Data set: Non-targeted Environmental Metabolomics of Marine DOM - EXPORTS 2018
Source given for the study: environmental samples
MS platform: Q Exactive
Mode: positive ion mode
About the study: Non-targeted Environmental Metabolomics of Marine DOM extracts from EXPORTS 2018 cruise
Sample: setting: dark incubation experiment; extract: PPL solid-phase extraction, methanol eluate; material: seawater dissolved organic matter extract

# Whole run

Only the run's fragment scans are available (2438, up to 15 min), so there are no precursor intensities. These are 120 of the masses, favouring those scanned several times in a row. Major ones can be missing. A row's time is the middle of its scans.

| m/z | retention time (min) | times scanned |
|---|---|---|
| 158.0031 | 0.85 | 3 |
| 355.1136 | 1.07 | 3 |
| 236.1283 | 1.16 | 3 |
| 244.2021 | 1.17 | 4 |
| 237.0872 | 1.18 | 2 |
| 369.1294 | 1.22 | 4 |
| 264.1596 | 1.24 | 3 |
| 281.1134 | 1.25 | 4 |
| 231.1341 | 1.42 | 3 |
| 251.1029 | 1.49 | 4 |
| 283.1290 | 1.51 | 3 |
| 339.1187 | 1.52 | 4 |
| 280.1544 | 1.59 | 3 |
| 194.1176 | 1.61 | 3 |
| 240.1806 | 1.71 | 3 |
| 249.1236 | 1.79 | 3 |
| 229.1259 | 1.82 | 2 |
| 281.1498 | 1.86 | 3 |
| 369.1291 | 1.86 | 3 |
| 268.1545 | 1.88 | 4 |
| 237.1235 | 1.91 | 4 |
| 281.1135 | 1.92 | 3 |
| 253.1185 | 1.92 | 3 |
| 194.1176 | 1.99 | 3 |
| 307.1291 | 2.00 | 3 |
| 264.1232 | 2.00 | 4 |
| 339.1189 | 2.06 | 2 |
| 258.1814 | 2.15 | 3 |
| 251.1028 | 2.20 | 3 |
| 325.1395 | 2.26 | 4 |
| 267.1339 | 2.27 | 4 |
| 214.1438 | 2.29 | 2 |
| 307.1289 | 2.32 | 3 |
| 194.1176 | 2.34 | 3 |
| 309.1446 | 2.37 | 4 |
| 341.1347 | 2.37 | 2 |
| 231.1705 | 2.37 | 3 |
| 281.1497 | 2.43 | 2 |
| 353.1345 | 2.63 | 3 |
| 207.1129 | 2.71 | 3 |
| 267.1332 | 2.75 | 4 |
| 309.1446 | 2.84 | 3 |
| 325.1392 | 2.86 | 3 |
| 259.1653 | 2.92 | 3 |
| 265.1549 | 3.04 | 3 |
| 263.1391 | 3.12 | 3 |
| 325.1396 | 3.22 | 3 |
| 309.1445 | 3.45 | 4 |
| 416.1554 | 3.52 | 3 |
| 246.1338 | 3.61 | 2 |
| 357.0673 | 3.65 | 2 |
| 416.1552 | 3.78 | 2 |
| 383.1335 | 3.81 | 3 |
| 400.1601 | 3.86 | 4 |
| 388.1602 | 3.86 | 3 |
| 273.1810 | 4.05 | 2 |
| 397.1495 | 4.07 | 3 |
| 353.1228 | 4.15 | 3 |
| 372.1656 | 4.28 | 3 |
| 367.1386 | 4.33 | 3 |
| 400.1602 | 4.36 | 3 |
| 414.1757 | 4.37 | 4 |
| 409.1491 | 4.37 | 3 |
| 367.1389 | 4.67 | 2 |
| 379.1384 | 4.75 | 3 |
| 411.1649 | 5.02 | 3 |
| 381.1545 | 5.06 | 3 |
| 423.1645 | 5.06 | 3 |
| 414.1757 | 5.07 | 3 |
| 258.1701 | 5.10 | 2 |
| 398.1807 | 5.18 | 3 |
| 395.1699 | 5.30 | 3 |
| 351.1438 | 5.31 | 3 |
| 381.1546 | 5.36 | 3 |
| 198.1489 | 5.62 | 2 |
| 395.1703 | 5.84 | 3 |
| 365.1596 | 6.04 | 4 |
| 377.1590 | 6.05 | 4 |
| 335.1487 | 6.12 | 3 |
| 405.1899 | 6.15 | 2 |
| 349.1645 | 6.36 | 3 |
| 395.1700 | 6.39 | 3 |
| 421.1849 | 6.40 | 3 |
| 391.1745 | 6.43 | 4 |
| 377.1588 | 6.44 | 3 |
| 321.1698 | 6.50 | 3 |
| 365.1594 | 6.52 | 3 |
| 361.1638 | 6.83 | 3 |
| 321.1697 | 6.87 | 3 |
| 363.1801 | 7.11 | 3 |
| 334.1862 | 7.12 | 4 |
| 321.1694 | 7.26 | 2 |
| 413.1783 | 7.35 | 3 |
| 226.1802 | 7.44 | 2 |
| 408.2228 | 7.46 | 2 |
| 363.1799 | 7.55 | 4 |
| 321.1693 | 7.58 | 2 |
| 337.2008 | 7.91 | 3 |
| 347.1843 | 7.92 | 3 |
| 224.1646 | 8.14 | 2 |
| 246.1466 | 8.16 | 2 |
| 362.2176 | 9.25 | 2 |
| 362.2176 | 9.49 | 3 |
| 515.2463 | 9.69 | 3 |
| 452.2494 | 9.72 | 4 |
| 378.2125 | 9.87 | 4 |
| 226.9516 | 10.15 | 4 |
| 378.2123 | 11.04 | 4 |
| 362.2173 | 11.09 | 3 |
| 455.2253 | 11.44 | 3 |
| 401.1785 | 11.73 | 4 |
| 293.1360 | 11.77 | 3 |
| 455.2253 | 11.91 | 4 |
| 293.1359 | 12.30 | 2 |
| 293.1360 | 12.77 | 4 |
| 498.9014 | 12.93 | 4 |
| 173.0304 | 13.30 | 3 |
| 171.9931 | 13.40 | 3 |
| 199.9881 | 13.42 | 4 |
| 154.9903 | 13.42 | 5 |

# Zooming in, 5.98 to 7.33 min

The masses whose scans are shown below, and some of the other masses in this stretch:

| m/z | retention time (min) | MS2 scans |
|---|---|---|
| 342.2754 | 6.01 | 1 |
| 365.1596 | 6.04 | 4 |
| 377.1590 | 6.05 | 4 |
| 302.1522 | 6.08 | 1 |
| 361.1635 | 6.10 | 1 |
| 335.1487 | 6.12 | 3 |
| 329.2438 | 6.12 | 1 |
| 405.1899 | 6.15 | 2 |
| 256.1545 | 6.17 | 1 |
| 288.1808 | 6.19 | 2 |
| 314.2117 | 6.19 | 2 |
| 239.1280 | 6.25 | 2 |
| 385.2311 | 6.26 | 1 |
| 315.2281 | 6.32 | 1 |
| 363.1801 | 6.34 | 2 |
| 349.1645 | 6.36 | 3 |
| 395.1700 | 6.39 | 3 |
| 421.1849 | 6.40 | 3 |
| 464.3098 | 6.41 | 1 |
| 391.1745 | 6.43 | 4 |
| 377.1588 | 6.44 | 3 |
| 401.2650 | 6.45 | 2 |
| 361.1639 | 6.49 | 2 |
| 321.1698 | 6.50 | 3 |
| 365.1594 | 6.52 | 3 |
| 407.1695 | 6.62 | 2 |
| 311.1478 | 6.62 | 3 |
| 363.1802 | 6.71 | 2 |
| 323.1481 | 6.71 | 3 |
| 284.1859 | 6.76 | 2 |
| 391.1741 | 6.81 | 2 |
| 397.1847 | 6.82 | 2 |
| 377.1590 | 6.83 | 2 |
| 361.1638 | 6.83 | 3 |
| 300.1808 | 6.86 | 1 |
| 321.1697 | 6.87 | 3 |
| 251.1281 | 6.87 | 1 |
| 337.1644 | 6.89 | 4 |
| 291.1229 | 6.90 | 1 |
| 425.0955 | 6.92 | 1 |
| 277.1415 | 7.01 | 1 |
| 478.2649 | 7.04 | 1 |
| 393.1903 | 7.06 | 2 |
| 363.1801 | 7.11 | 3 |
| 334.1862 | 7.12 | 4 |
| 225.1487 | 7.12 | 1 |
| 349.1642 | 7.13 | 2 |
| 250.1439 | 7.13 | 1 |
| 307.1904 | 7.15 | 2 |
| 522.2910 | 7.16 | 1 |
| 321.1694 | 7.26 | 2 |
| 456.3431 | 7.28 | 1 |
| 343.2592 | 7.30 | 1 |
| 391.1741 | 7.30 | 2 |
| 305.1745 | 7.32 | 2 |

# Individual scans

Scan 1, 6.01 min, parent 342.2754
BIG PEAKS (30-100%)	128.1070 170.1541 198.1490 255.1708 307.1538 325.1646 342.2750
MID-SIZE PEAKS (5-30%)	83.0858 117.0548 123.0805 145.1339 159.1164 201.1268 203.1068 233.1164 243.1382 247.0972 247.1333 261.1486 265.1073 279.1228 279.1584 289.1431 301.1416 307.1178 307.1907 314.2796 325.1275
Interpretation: Ion C18H36N3O3+, likely [M+H]+ of C18H35N3O3; structure open. Class: Carboxylic acids and derivatives.
Peaks: m/z 83.0858 C6H11+; m/z 117.0548 C5H9O3+; m/z 128.1070 C7H14NO+; m/z 145.1339 C7H17N2O+ (loss of C11H19NO2); m/z 159.1164 C12H15+; m/z 170.1541 C10H20NO+ (loss of C8H16N2O2); m/z 198.1490 C11H20NO2+ (loss of C7H16N2O); m/z 255.1708 C13H23N2O3+ (loss of C5H13N); m/z 314.2796 C17H36N3O2+ (loss of CO); m/z 342.2750 precursor

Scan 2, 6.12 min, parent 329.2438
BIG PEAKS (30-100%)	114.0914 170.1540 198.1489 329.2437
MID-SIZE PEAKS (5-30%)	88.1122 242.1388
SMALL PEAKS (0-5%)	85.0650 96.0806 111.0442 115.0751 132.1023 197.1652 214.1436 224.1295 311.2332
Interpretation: Ion C17H33N2O4+, likely [M+H]+ of C17H32N2O4; structure open. Class: Fatty Acyls.
Peaks: m/z 85.0650 C5H9O+; m/z 88.1122 C5H14N+; m/z 114.0914 C6H12NO+; m/z 170.1540 C10H20NO+ (loss of C7H13NO3); m/z 197.1652 C11H21N2O+ (loss of C6H12O3); m/z 198.1489 C11H20NO2+ (loss of C6H13NO2); m/z 242.1388 C12H20NO4+ (loss of C5H13N); m/z 329.2437 precursor
Possible structures for C17H32N2O4 [M+H]+ (probability): CCCCCNC(=O)CCCCC(=O)NCCCCCC(=O)O (in silico) (0.21); other (0.79)

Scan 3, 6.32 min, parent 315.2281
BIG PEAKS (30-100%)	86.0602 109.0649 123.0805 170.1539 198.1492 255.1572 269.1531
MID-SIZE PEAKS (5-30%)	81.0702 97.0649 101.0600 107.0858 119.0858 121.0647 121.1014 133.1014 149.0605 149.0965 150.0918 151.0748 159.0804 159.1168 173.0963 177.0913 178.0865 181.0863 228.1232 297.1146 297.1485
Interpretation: Ion C16H31N2O4+, likely [M+H]+ of C16H30N2O4; structure open. Class: Carboxylic acids and derivatives. A better scan would help confirm this.
Peaks: m/z 81.0702 C6H9+; m/z 86.0602 C4H8NO+; m/z 97.0649 C6H9O+; m/z 101.0600 C5H9O2+; m/z 107.0858 C8H11+; m/z 109.0649 C7H9O+; m/z 119.0858 C9H11+; m/z 121.0647 C8H9O+; m/z 121.1014 C9H13+ (loss of C7H18N2O4); m/z 133.1014 C10H13+; m/z 149.0605 C9H9O2+; m/z 149.0965 C10H13O+; m/z 150.0918 C9H12NO+; m/z 151.0748 C9H11O2+; m/z 159.0804 C11H11O+; m/z 159.1168 C12H15+; m/z 170.1539 C10H20NO+ (loss of C6H11NO3); m/z 173.0963 C12H13O+; m/z 198.1492 C11H20NO2+ (loss of C5H11NO2); m/z 228.1232 C11H18NO4+ (loss of C5H13N)

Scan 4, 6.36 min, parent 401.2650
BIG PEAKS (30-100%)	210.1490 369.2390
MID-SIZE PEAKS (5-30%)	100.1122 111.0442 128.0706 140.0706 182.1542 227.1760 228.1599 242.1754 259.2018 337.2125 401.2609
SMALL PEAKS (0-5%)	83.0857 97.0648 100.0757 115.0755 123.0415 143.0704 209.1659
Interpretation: Ion C20H37N2O6+, likely [M+H]+ of C20H36N2O6; structure open. Class: Fatty Acyls.
Peaks: m/z 100.1122 C6H14N+; m/z 111.0442 C6H7O2+; m/z 128.0706 C6H10NO2+; m/z 140.0706 C7H10NO2+; m/z 182.1542 C11H20NO+; m/z 210.1490 C12H20NO2+ (loss of C8H17NO4); m/z 227.1760 C12H23N2O2+ (loss of C8H14O4); m/z 228.1599 C12H22NO3+ (loss of C8H15NO3); m/z 242.1754 C13H24NO3+ (loss of C7H13NO3); m/z 259.2018 C13H27N2O3+ (loss of C7H10O3); m/z 337.2125 C18H29N2O4+; m/z 369.2390 C19H33N2O5+ (loss of CH4O); m/z 401.2609 precursor
Possible structures for C20H36N2O6 [M+H]+ (probability): COC(=O)CCCCC(=O)NCCCCCCNC(=O)CCCCC(=O)OC (0.24); O=C(O)CCCCCC(=O)NCCCCCCNC(=O)CCCCCC(=O)O (0.03); other (0.73)

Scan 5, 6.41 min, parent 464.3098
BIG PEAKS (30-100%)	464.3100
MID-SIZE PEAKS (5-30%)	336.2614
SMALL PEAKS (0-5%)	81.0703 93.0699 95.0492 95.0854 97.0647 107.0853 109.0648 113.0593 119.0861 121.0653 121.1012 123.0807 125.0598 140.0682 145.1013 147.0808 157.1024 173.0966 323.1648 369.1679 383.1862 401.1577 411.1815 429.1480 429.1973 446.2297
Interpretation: Ion C23H43N3NaO5+, likely [M+Na]+ of C23H43N3O5; structure open. Another ion of the same compound would help confirm this.
Peaks: m/z 81.0703 C6H9+; m/z 93.0699 C7H9+; m/z 95.0492 C6H7O+; m/z 95.0854 C7H11+; m/z 97.0647 C6H9O+; m/z 107.0853 C8H11+; m/z 109.0648 C7H9O+; m/z 113.0593 C6H9O2+; m/z 119.0861 C9H11+; m/z 121.0653 C8H9O+; m/z 121.1012 C9H13+; m/z 125.0598 C7H9O2+; m/z 140.0682 C5H11NNaO2+; m/z 145.1013 C11H13+; m/z 147.0808 C10H11O+; m/z 173.0966 C12H13O+; m/z 464.3100 precursor

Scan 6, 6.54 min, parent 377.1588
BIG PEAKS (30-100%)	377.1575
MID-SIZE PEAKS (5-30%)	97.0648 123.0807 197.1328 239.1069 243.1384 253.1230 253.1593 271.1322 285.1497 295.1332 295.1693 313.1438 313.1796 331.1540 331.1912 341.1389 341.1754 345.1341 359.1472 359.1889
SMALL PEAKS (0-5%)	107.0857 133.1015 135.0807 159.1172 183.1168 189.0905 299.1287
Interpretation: Ion formula probably C20H25O7+.
Peaks: m/z 97.0648 C6H9O+; m/z 107.0857 C8H11+; m/z 133.1015 C10H13+; m/z 135.0807 C9H11O+; m/z 159.1172 C12H15+; m/z 183.1168 C14H15+ (loss of C6H10O7); m/z 189.0905 C12H13O2+ (loss of C8H12O5); m/z 197.1328 C15H17+ (loss of C5H8O7); m/z 239.1069 C16H15O2+ (loss of C4H10O5); m/z 243.1384 C16H19O2+ (loss of C4H6O5); m/z 253.1230 C17H17O2+ (loss of C3H8O5); m/z 253.1593 C18H21O+ (loss of C2H4O6); m/z 271.1322 C17H19O3+ (loss of C3H6O4); m/z 295.1332 C19H19O3+; m/z 299.1287 C18H19O4+ (loss of C2H6O3); m/z 313.1438 C19H21O4+ (loss of CH2O2 + H2O); m/z 331.1540 C19H23O5+ (loss of CH2O2); m/z 341.1389 C20H21O5+ (loss of 2 H2O); m/z 345.1341 C19H21O6+ (loss of CH4O); m/z 377.1575 precursor
Possible structures for C20H24O7 [M+H]+ (probability): Ailanthone, C=C1C(O)C2(O)OCC34C(CC5C(C)=CC(=O)C(O)C5(C)C23)OC(=O)CC14 (0.24); other (0.76)

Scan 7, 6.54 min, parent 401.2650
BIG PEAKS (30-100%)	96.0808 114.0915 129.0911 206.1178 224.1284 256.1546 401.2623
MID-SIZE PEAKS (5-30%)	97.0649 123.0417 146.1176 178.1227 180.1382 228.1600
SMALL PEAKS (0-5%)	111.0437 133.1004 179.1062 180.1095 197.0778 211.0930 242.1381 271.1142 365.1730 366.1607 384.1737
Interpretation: Formula candidates: C20H37N2O6+ 0.90. The first would be C20H36N2O6 as [M+H]+. If C20H37N2O6+: assigned ions: 256.1546 C13H22NO4+, 228.1600 C12H22NO3+, 224.1284 C12H18NO3+, 206.1178 C12H16NO2+, 180.1382 C11H18NO+, 178.1227 C11H16NO+, 146.1176 C7H16NO2+, 129.0911 C7H13O2+, 114.0915 C6H12NO+, 97.0649 C6H9O+, 96.0808 C6H10N+. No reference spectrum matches.

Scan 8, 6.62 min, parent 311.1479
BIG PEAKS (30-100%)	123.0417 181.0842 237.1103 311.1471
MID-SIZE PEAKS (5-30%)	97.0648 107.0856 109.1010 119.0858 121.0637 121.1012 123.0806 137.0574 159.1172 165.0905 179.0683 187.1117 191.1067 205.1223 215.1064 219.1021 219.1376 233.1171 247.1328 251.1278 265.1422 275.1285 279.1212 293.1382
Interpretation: Neutral losses: H2O to 293.1382, CH2O2 to 265.1422, C2H4O2 to 251.1278, CH2O2 + H2O to 247.1328. Low-mass fragments fit 159.1172 C12H15+, 121.1012 C9H13+, 119.0858 C9H11+, 109.1010 C8H13+, 107.0856 C8H11+, 97.0648 C6H9O+. No confident formula. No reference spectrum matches.

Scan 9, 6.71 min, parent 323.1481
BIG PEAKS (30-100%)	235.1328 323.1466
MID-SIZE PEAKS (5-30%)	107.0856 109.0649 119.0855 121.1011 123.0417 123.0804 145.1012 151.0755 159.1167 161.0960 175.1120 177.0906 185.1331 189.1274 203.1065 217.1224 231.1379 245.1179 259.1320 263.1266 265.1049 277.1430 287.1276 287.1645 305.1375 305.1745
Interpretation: Neutral losses: H2O to 305.1375, CH2O2 to 277.1430, CH2O2 + H2O to 259.1320. Formula candidates: C17H23O6+ 0.60. The first would be C17H22O6 as [M+H]+. If C17H23O6+: peaks explained: 287.1276 C17H19O4+, 277.1430 C16H21O4+, 259.1320 C16H19O3+, 245.1179 C15H17O3+, 235.1328 C14H19O3+, 231.1379 C15H19O2+, 217.1224 C14H17O2+, 203.1065 C13H15O2+, 189.1274 C13H17O+, 185.1331 C14H17+, 177.0906 C11H13O2+, 175.1120 C12H15O+, 161.0960 C11H13O+, 159.1167 C12H15+, 151.0755 C9H11O2+, 145.1012 C11H13+, 121.1011 C9H13+, 119.0855 C9H11+, 109.0649 C7H9O+, 107.0856 C8H11+. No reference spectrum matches. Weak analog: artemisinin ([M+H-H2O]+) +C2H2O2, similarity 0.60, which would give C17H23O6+.

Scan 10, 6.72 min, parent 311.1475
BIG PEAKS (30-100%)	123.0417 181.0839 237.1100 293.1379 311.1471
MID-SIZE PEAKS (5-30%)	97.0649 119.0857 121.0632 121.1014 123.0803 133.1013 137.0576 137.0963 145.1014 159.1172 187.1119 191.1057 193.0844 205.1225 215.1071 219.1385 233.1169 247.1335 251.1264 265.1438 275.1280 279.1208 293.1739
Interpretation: Ion C14H24NaO6+, likely [M+Na]+ of C14H24O6; structure open. A better scan would help confirm this.
Peaks: m/z 97.0649 C6H9O+; m/z 119.0857 C9H11+; m/z 121.0632 C6H10NaO+ (loss of C8H14O5); m/z 121.1014 C9H13+ (loss of C5H11NaO6); m/z 123.0417 C5H8NaO2+ (loss of C9H16O4); m/z 133.1013 C10H13+; m/z 137.0576 C6H10NaO2+ (loss of C8H14O4); m/z 137.0963 C9H13O+ (loss of C5H11NaO5); m/z 145.1014 C11H13+; m/z 159.1172 C12H15+; m/z 181.0839 C8H14NaO3+ (loss of C6H10O3); m/z 187.1119 C13H15O+; m/z 193.0844 C9H14NaO3+ (loss of C5H10O3); m/z 205.1225 C13H17O2+; m/z 215.1071 C14H15O2+; m/z 219.1385 C14H19O2+; m/z 233.1169 C14H17O3+; m/z 237.1100 C11H18NaO4+ (loss of C3H6O2); m/z 251.1264 C12H20NaO4+ (loss of C2H4O2); m/z 279.1208 C13H20NaO5+ (loss of CH4O); m/z 311.1471 precursor

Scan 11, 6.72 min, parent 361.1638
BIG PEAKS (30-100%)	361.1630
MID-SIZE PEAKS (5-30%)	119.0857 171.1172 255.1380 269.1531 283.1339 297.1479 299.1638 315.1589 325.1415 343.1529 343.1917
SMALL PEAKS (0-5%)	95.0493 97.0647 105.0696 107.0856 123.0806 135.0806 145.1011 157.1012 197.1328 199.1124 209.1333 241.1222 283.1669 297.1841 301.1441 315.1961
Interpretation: Composition C20H25O6+; not identified further.
Peaks: m/z 95.0493 C6H7O+; m/z 97.0647 C6H9O+; m/z 105.0696 C8H9+; m/z 107.0856 C8H11+; m/z 119.0857 C9H11+; m/z 135.0806 C9H11O+; m/z 145.1011 C11H13+; m/z 157.1012 C12H13+; m/z 171.1172 C13H15+ (loss of C7H10O6); m/z 197.1328 C15H17+ (loss of C5H8O6); m/z 199.1124 C14H15O+ (loss of C6H10O5); m/z 209.1333 C16H17+ (loss of C4H8O6); m/z 241.1222 C16H17O2+ (loss of C4H8O4); m/z 255.1380 C17H19O2+ (loss of C3H6O4); m/z 269.1531 C18H21O2+ (loss of C2H4O4); m/z 283.1339 C18H19O3+ (loss of C2H6O3); m/z 297.1479 C19H21O3+ (loss of CH2O2 + H2O); m/z 299.1638 C19H23O3+ (loss of CH2O3); m/z 301.1441 C18H21O4+ (loss of C2H4O2); m/z 315.1589 C19H23O4+ (loss of CH2O2); m/z 361.1630 precursor

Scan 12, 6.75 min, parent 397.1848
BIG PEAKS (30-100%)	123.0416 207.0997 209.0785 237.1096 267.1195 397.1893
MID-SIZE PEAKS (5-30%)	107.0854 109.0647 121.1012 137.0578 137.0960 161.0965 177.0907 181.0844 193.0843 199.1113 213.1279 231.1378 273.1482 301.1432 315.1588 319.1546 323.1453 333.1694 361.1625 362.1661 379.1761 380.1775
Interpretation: Neutral losses: CH2O2 + H2O to 333.1694. Low-mass fragments fit 137.0960 C9H13O+, 121.1012 C9H13+, 109.0647 C7H9O+, 107.0854 C8H11+. Formula candidates: C19H26N4NaO4+ 0.09. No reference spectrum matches.

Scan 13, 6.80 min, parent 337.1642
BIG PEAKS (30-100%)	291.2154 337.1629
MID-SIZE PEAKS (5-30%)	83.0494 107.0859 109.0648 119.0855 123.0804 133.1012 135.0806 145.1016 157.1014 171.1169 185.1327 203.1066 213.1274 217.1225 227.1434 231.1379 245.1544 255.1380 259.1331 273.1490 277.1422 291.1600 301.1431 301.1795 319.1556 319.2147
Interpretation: Ion C18H25O6+, likely [M+H]+ of C18H24O6; structure open.
Peaks: m/z 83.0494 C5H7O+; m/z 107.0859 C8H11+; m/z 109.0648 C7H9O+; m/z 119.0855 C9H11+; m/z 133.1012 C10H13+; m/z 135.0806 C9H11O+; m/z 145.1016 C11H13+ (loss of C7H12O6); m/z 157.1014 C12H13+ (loss of C6H12O6); m/z 171.1169 C13H15+ (loss of C5H10O6); m/z 185.1327 C14H17+ (loss of C4H8O6); m/z 203.1066 C13H15O2+ (loss of C5H10O4); m/z 213.1274 C15H17O+ (loss of C3H8O5); m/z 217.1225 C14H17O2+ (loss of C4H8O4); m/z 227.1434 C16H19O+ (loss of C2H6O5); m/z 231.1379 C15H19O2+ (loss of C3H6O4); m/z 245.1544 C16H21O2+ (loss of C2H4O4); m/z 255.1380 C17H19O2+; m/z 259.1331 C16H19O3+ (loss of C2H6O3); m/z 273.1490 C17H21O3+ (loss of CH2O2 + H2O); m/z 291.1600 C17H23O4+ (loss of CH2O2); m/z 301.1431 C18H21O4+ (loss of 2 H2O); m/z 337.1629 precursor

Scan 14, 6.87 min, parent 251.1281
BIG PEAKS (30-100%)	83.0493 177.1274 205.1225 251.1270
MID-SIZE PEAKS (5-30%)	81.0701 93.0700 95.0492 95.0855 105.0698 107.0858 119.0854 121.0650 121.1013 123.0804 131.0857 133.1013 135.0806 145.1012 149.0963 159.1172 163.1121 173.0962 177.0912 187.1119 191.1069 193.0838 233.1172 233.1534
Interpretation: Composition C14H19O4+; not identified further.
Peaks: m/z 81.0701 C6H9+ (loss of C8H10O4); m/z 83.0493 C5H7O+ (loss of C9H12O3); m/z 93.0700 C7H9+ (loss of C7H10O4); m/z 95.0492 C6H7O+ (loss of C8H12O3); m/z 95.0855 C7H11+ (loss of C7H8O4); m/z 105.0698 C8H9+ (loss of C6H10O4); m/z 107.0858 C8H11+ (loss of C6H8O4); m/z 119.0854 C9H11+ (loss of C5H8O4); m/z 121.0650 C8H9O+ (loss of C6H10O3); m/z 121.1013 C9H13+ (loss of C5H6O4); m/z 131.0857 C10H11+ (loss of C4H8O4); m/z 133.1013 C10H13+ (loss of C4H6O4); m/z 135.0806 C9H11O+ (loss of C5H8O3); m/z 145.1012 C11H13+ (loss of C3H6O4); m/z 149.0963 C10H13O+ (loss of C4H6O3); m/z 159.1172 C12H15+ (loss of C2H4O4); m/z 163.1121 C11H15O+ (loss of C3H4O3); m/z 173.0962 C12H13O+ (loss of C2H6O3); m/z 177.0912 C11H13O2+ (loss of C3H6O2); m/z 177.1274 C12H17O+ (loss of C2H2O3); m/z 187.1119 C13H15O+ (loss of CH2O2 + H2O); m/z 191.1069 C12H15O2+ (loss of C2H4O2); m/z 205.1225 C13H17O2+ (loss of CH2O2); m/z 233.1172 C14H17O3+ (loss of H2O); m/z 251.1270 precursor

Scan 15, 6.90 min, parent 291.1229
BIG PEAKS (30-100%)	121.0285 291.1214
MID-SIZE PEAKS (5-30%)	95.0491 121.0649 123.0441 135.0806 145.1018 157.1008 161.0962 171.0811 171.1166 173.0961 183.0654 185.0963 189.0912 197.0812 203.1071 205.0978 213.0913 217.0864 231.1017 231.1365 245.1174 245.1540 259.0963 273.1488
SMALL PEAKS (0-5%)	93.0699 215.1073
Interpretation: Composition C16H19O5+; not identified further.
Peaks: m/z 93.0699 C7H9+ (loss of C9H10O5); m/z 95.0491 C6H7O+ (loss of C10H12O4); m/z 121.0285 C7H5O2+ (loss of C9H14O3); m/z 121.0649 C8H9O+ (loss of C8H10O4); m/z 123.0441 C7H7O2+ (loss of C9H12O3); m/z 135.0806 C9H11O+ (loss of C7H8O4); m/z 145.1018 C11H13+ (loss of C5H6O5); m/z 157.1008 C12H13+ (loss of C4H6O5); m/z 161.0962 C11H13O+ (loss of C5H6O4); m/z 171.0811 C12H11O+ (loss of C4H8O4); m/z 171.1166 C13H15+ (loss of C3H4O5); m/z 173.0961 C12H13O+ (loss of C4H6O4); m/z 183.0654 C9H11O4+ (loss of C7H8O); m/z 185.0963 C13H13O+ (loss of C3H6O4); m/z 189.0912 C12H13O2+ (loss of C4H6O3); m/z 197.0812 C10H13O4+ (loss of C6H6O); m/z 203.1071 C13H15O2+ (loss of C3H4O3); m/z 213.0913 C14H13O2+ (loss of C2H6O3); m/z 215.1073 C14H15O2+ (loss of C2H4O3); m/z 217.0864 C13H13O3+ (loss of C3H6O2); m/z 231.1017 C14H15O3+ (loss of C2H4O2); m/z 245.1174 C15H17O3+ (loss of CH2O2); m/z 259.0963 C15H15O4+ (loss of CH4O); m/z 291.1214 precursor

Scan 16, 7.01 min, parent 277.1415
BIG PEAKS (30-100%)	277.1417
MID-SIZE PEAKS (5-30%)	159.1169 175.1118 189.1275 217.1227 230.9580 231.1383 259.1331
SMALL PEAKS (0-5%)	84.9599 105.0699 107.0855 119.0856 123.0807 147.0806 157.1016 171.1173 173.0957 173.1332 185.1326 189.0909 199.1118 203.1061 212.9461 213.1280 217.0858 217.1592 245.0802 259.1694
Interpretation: Low-mass fragments fit 173.0957 C12H13O+, 119.0856 C9H11+, 107.0855 C8H11+, 105.0699 C8H9+. No confident formula. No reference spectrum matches.

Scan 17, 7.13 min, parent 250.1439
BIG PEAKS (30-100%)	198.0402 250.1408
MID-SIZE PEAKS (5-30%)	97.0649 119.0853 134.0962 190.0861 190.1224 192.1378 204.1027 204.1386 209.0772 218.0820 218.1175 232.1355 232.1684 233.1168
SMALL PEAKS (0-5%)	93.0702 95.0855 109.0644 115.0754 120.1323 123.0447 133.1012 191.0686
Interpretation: Neutral losses: CH4O to 218.1175, CH2O2 to 204.1386, C2H6O to 204.1027, C2H4O2 to 190.1224. Low-mass fragments fit 134.0962 C9H12N+, 133.1012 C10H13+, 119.0853 C9H11+, 115.0754 C6H11O2+, 109.0644 C7H9O+, 97.0649 C6H9O+, 95.0855 C7H11+, 93.0702 C7H9+. No confident formula. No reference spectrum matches.

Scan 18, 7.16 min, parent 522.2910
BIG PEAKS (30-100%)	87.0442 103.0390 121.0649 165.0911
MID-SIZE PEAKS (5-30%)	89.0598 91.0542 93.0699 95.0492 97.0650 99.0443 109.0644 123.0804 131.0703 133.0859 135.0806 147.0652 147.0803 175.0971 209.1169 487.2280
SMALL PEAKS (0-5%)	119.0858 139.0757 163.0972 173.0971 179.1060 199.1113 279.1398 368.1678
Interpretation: Ion C24H44NO11+, likely [M+NH4]+ of C24H40O11; structure open. Class: Phenol ethers.
Peaks: m/z 87.0442 C4H7O2+; m/z 89.0598 C4H9O2+; m/z 91.0542 C7H7+; m/z 93.0699 C7H9+; m/z 95.0492 C6H7O+; m/z 97.0650 C6H9O+; m/z 99.0443 C5H7O2+; m/z 103.0390 C4H7O3+; m/z 109.0644 C7H9O+; m/z 121.0649 C8H9O+; m/z 131.0703 C6H11O3+; m/z 133.0859 C6H13O3+; m/z 135.0806 C9H11O+; m/z 147.0652 C6H11O4+; m/z 147.0803 C10H11O+; m/z 163.0972 C7H15O4+; m/z 165.0911 C10H13O2+; m/z 173.0971 C12H13O+; m/z 175.0971 C8H15O4+; m/z 179.1060 C11H15O2+; m/z 209.1169 C12H17O3+
Possible structures for C24H40O11 [M+NH4]+ (probability): O=C(O)COCCOCCOCCOCCOCCOCCOCCOCCOc1ccccc1 (0.27); other (0.73)

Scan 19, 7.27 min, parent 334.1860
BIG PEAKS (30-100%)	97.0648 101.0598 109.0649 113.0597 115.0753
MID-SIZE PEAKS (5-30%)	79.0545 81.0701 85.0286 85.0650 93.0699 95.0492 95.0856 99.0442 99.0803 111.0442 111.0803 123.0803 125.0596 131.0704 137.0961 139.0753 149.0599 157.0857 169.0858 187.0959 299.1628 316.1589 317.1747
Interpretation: Ion C15H28NO7+, likely [M+NH4]+ of C15H24O7; structure open.
Peaks: m/z 79.0545 C6H7+; m/z 81.0701 C6H9+; m/z 85.0286 C4H5O2+; m/z 85.0650 C5H9O+; m/z 93.0699 C7H9+; m/z 95.0492 C6H7O+; m/z 95.0856 C7H11+; m/z 97.0648 C6H9O+; m/z 99.0442 C5H7O2+; m/z 99.0803 C6H11O+; m/z 101.0598 C5H9O2+; m/z 109.0649 C7H9O+; m/z 111.0442 C6H7O2+; m/z 111.0803 C7H11O+; m/z 113.0597 C6H9O2+; m/z 115.0753 C6H11O2+; m/z 125.0596 C7H9O2+; m/z 131.0704 C6H11O3+; m/z 137.0961 C9H13O+ (loss of C6H15NO6); m/z 139.0753 C8H11O2+ (loss of C7H17NO5); m/z 149.0599 C9H9O2+; m/z 157.0857 C8H13O3+ (loss of C7H15NO4); m/z 169.0858 C9H13O3+ (loss of C6H15NO4); m/z 187.0959 C9H15O4+ (loss of C6H13NO3)

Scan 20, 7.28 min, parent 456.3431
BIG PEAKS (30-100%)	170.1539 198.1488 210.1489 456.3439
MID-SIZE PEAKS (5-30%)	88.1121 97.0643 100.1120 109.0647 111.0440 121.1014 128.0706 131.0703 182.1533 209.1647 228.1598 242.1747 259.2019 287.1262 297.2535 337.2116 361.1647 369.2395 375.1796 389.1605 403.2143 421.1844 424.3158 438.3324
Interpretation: Ion C24H46N3O5+, likely [M+H]+ of C24H45N3O5; structure open.
Peaks: m/z 88.1121 C5H14N+; m/z 97.0643 C6H9O+; m/z 100.1120 C6H14N+; m/z 109.0647 C7H9O+; m/z 111.0440 C6H7O2+; m/z 121.1014 C9H13+; m/z 128.0706 C6H10NO2+; m/z 131.0703 C6H11O3+; m/z 170.1539 C10H20NO+; m/z 182.1533 C11H20NO+; m/z 198.1488 C11H20NO2+; m/z 209.1647 C12H21N2O+; m/z 210.1489 C12H20NO2+; m/z 228.1598 C12H22NO3+; m/z 242.1747 C13H24NO3+; m/z 259.2019 C13H27N2O3+ (loss of C11H19NO2); m/z 297.2535 C17H33N2O2+ (loss of C7H13NO3); m/z 369.2395 C19H33N2O5+ (loss of C5H13N); m/z 438.3324 C24H44N3O4+ (loss of H2O); m/z 456.3439 precursor

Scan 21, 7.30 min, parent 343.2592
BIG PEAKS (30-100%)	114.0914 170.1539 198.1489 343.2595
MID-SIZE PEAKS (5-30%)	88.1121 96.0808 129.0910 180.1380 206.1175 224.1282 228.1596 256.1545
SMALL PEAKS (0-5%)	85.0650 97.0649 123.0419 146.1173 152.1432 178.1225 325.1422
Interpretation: Ion C18H35N2O4+, likely [M+H]+ of C18H34N2O4; structure open.
Peaks: m/z 85.0650 C5H9O+; m/z 88.1121 C5H14N+; m/z 96.0808 C6H10N+; m/z 114.0914 C6H12NO+; m/z 129.0910 C7H13O2+; m/z 170.1539 C10H20NO+ (loss of C8H15NO3); m/z 178.1225 C11H16NO+; m/z 180.1380 C11H18NO+ (loss of C7H17NO3); m/z 198.1489 C11H20NO2+ (loss of C7H15NO2); m/z 228.1596 C12H22NO3+ (loss of C6H13NO); m/z 256.1545 C13H22NO4+ (loss of C5H13N); m/z 343.2595 precursor
Possible structures for C18H34N2O4 [M+H]+ (probability): CCCCCNC(=O)CCCCC(=O)NCCCCCC(=O)OC (in silico) (0.18); other (0.82)

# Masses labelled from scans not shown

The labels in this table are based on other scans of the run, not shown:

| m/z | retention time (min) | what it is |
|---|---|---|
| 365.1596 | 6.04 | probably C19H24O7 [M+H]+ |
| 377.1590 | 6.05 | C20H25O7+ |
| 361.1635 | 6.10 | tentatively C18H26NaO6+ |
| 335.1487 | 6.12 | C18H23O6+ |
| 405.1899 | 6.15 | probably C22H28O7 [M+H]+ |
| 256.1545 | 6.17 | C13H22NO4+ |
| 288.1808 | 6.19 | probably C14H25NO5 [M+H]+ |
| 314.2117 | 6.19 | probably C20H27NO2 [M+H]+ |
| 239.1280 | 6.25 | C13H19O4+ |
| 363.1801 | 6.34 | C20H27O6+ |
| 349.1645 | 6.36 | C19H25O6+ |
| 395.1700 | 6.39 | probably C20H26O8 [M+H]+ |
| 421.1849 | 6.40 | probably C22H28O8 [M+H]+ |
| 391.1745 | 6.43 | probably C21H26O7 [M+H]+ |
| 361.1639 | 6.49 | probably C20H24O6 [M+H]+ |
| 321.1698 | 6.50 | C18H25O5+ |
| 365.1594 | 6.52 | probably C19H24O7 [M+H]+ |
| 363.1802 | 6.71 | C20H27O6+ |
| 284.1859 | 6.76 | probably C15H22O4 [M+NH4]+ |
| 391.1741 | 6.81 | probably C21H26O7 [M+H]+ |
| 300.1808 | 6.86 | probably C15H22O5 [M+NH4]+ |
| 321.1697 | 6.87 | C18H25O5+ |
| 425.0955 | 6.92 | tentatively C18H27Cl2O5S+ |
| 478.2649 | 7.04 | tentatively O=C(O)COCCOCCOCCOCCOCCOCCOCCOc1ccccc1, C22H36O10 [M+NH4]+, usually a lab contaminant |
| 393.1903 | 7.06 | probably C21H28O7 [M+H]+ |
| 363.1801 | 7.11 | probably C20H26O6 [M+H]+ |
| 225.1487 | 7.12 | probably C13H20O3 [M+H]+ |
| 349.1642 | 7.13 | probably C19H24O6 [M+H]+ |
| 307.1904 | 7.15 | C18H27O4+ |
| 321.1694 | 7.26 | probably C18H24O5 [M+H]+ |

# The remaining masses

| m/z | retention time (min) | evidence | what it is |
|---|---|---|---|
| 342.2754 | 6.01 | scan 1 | probably C18H35N3O3 [M+H]+ |
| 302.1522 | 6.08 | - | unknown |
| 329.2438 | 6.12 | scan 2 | probably C17H32N2O4 [M+H]+ |
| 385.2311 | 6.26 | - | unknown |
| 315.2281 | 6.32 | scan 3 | probably C16H30N2O4 [M+H]+ |
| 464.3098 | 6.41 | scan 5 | probably C23H43N3O5 [M+Na]+ |
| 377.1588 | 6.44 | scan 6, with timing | probably [M+H-H2O]+ of the molecule that gives 395.1700 (C20H26O8) |
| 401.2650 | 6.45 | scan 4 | probably C20H36N2O6 [M+H]+ |
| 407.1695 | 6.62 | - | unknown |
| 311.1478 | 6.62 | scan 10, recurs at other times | probably C14H24O6 [M+Na]+ (perhaps background, or a peak's tail) |
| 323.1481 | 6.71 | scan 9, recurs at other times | unknown (perhaps background, or a peak's tail) |
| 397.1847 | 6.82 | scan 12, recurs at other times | unknown (perhaps background, or a peak's tail) |
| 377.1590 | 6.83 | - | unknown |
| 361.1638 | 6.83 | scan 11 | C20H25O6+ |
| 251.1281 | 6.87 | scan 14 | C14H19O4+ |
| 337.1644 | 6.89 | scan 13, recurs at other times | probably C18H24O6 [M+H]+ (perhaps background, or a peak's tail) |
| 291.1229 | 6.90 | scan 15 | C16H19O5+ |
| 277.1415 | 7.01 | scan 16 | unknown |
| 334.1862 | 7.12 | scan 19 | probably C15H24O7 [M+NH4]+ |
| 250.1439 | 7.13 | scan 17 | unknown |
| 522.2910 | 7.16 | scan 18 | probably C24H40O11 [M+NH4]+, in a PEG-type series, so probably a contaminant |
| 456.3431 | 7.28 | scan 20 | probably C24H45N3O5 [M+H]+ |
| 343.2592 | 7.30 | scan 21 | probably C18H34N2O4 [M+H]+ |
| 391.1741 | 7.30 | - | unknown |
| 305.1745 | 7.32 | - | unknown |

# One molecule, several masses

- At 6.39 min, 2 masses probably come from one molecule, C20H26O8: 395.1700 [M+H]+ and 377.1588 [M+H-H2O]+.